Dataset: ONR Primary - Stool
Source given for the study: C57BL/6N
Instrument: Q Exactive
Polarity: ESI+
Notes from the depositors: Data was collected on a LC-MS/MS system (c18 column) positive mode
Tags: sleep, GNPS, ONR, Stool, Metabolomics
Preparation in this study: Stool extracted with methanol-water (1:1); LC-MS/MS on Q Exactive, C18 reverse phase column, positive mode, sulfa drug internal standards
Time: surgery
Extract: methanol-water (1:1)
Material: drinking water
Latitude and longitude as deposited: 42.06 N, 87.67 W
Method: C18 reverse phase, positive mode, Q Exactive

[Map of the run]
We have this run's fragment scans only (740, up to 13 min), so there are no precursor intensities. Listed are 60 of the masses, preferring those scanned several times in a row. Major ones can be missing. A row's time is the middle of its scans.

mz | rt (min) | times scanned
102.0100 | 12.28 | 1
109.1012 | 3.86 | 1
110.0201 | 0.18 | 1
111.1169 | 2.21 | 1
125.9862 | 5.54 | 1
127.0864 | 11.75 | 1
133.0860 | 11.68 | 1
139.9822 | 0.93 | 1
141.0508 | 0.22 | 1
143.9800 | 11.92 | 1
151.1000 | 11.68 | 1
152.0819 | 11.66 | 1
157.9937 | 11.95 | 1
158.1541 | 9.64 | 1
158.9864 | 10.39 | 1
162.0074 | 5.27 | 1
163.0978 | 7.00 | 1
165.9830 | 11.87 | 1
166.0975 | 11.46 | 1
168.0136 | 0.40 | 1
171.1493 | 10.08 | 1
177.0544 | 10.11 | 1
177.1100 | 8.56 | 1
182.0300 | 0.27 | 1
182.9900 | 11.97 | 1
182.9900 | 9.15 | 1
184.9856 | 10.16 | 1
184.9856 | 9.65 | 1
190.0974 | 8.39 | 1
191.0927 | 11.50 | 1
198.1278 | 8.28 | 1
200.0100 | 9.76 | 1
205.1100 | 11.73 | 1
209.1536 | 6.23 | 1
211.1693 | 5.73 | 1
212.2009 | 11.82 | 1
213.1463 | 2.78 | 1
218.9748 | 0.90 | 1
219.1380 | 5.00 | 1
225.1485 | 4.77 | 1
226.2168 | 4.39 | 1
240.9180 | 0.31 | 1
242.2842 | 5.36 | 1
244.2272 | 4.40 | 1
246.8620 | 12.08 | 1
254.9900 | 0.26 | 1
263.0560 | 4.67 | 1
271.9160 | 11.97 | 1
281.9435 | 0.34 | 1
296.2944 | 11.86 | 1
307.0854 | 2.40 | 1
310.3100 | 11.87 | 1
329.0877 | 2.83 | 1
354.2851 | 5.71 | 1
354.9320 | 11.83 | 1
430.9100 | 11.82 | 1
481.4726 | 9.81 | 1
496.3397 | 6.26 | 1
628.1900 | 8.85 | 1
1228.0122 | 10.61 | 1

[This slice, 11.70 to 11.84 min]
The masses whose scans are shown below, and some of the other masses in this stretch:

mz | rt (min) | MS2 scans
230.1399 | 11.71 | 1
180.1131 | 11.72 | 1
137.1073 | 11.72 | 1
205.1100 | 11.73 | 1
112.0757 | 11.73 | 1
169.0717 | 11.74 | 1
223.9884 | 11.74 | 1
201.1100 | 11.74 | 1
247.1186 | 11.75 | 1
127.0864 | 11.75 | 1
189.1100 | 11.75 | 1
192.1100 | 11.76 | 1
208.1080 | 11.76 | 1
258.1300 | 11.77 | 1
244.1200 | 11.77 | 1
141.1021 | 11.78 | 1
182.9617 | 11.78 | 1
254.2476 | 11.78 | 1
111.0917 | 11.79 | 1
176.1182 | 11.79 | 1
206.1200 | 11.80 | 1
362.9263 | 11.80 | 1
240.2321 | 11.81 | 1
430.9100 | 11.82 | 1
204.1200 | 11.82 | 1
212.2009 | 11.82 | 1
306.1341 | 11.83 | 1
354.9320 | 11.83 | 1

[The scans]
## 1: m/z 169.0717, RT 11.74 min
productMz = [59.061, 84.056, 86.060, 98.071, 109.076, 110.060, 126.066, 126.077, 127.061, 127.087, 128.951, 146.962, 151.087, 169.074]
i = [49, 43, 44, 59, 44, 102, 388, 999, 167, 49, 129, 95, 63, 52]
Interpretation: Likely formula C6H8N4O2 ([M+H]+, ion C6H9N4O2+). Much of the strong signal is not assigned to this ion.

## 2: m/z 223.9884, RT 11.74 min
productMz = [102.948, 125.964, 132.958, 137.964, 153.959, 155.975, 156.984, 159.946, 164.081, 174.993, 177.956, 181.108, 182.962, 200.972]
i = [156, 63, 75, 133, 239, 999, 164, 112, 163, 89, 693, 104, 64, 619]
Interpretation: Likely inorganic or metal-containing ion. Estimated probability 0.80.

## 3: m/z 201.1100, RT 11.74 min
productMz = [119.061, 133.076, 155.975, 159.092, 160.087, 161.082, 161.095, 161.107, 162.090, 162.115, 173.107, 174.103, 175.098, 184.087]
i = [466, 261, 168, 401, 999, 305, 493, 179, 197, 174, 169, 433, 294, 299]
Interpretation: By mass alone: 133.076 C8H9N2+, 119.061 C7H7N2+.

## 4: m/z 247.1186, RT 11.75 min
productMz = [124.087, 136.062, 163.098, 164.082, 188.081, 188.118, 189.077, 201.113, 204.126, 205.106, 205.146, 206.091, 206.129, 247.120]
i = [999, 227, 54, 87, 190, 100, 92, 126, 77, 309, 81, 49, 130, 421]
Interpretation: The ion is C12H15N4O2+. This scan alone may not settle the call. Estimated probability 0.90.
Assigned peaks: 124.087 = C6H10N3+ | 163.098 = C8H11N4+ (loss of C4H4O2) | 164.082 = C8H10N3O+ (loss of C4H5NO) | 188.118 = C11H14N3+ (loss of CHNO2) | 189.077 = C9H9N4O+ (loss of C3H6O) | 201.113 = C11H13N4+ (loss of CH2O2) | 247.120 = C12H15N4O2+ (precursor)

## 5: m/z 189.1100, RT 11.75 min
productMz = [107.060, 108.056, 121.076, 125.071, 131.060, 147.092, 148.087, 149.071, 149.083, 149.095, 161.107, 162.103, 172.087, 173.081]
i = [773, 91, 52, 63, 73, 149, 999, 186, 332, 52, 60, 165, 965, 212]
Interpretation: By mass alone: 121.076 C7H9N2+, 108.056 C5H6N3+, 107.060 C6H7N2+.

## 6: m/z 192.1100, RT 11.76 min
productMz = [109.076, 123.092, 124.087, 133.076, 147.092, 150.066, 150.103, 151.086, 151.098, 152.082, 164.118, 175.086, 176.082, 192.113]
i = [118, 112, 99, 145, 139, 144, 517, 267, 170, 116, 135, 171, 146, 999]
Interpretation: By mass alone: 151.098 C7H11N4+, 150.103 C8H12N3+, 124.087 C6H10N3+, 123.092 C7H11N2+, 109.076 C6H9N2+.

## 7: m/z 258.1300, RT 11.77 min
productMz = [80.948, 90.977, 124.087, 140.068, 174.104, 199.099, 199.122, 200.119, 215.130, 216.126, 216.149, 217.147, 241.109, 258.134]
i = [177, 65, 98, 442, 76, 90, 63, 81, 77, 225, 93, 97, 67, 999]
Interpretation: Unassigned.

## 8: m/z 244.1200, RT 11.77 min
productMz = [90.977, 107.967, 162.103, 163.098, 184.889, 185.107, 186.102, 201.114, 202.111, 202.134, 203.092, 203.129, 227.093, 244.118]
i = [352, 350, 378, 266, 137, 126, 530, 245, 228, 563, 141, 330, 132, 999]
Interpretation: Mass differences fit NH3 to 227.093, C2H2O to 202.111, HNCO to 201.114. By mass alone: 163.098 C8H11N4+, 162.103 C9H12N3+.

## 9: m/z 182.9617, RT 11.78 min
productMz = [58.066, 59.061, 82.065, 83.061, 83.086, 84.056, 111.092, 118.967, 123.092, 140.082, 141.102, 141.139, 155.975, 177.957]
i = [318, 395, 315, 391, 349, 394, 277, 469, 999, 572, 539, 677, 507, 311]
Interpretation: Likely inorganic or metal-containing ion. This scan alone may not settle the call. Estimated probability 0.78.

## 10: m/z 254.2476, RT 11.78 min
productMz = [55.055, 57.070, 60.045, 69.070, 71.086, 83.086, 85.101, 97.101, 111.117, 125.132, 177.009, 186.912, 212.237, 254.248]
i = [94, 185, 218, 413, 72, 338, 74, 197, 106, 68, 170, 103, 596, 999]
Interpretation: Likely formula C16H31NO ([M+H]+, ion C16H32NO+). Estimated probability 0.80.
Assigned peaks: 55.055 = C4H7+ | 57.070 = C4H9+ | 60.045 = C2H6NO+ | 69.070 = C5H9+ | 71.086 = C5H11+ | 83.086 = C6H11+ | 85.101 = C6H13+ | 97.101 = C7H13+ | 111.117 = C8H15+ | 125.132 = C9H17+ | 212.237 = C14H30N+ (loss of C2H2O) | 254.248 = C16H32NO+ (precursor)

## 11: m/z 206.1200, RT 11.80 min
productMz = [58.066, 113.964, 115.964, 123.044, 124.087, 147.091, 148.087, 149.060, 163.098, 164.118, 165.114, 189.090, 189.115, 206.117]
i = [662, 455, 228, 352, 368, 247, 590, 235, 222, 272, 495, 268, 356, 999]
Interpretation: By mass alone: 58.066 C3H8N+.

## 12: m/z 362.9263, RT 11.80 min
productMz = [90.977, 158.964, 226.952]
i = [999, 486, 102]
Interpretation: Likely salt cluster ion. Estimated probability 0.94.

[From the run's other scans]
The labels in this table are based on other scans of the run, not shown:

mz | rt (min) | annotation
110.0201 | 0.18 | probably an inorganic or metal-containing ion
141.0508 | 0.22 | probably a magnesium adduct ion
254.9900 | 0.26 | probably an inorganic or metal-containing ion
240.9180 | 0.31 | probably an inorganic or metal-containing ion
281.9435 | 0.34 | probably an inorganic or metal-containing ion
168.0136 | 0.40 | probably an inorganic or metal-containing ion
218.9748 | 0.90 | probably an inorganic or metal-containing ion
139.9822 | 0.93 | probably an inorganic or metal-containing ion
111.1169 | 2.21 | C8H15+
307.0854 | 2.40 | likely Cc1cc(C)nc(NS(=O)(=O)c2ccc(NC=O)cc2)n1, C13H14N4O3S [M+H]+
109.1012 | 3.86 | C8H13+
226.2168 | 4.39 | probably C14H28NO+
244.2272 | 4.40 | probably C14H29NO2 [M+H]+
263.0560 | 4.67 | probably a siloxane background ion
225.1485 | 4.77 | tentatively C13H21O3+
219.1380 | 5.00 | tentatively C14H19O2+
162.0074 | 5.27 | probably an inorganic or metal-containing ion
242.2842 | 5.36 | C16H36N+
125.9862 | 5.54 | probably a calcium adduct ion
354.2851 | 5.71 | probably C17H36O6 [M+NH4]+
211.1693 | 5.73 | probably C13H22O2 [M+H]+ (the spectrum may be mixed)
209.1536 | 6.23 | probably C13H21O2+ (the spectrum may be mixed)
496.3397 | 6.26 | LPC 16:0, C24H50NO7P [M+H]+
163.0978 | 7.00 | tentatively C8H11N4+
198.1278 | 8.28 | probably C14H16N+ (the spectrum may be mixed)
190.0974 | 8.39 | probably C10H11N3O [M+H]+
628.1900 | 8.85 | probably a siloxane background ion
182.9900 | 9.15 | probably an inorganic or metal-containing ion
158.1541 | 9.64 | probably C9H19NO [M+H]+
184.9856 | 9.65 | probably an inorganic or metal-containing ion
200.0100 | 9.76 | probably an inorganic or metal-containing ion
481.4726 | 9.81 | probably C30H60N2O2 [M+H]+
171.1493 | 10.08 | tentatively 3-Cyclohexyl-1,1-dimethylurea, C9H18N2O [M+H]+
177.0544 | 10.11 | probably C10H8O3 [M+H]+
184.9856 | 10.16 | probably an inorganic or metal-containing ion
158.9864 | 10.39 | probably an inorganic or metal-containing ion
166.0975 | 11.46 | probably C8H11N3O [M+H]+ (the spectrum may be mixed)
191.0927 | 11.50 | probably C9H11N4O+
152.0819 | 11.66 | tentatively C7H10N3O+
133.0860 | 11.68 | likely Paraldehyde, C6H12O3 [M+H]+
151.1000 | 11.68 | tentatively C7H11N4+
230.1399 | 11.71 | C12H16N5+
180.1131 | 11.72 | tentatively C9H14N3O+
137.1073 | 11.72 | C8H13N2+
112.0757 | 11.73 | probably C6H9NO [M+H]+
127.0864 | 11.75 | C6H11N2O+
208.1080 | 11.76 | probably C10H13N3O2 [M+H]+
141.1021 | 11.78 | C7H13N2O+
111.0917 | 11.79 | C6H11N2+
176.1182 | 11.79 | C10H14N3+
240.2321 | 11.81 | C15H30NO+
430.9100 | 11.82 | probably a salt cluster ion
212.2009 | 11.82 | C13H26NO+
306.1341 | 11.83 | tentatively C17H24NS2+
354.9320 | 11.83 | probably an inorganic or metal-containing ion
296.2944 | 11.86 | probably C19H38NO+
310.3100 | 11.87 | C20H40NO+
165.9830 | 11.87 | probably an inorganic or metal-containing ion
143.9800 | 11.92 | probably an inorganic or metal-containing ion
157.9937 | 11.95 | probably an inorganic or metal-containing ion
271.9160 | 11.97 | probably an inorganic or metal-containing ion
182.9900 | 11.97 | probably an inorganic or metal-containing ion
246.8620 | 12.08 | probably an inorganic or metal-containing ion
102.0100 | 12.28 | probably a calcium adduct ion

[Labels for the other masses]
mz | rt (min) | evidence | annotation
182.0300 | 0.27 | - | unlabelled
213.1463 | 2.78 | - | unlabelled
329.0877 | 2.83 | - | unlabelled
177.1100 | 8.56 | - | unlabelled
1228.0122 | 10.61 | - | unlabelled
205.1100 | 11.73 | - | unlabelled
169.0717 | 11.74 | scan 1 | probably C6H8N4O2 [M+H]+ (the spectrum may be mixed)
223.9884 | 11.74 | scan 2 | probably an inorganic or metal-containing ion
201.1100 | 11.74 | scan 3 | unlabelled
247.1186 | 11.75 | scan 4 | probably C12H15N4O2+
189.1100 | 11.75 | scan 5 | unlabelled
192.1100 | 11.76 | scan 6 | unlabelled
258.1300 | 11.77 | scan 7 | unlabelled
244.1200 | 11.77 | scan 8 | unlabelled
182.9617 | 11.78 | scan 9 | probably an inorganic or metal-containing ion
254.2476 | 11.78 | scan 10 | probably C16H31NO [M+H]+
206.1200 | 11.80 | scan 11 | unlabelled
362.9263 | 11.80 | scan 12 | probably a salt cluster ion
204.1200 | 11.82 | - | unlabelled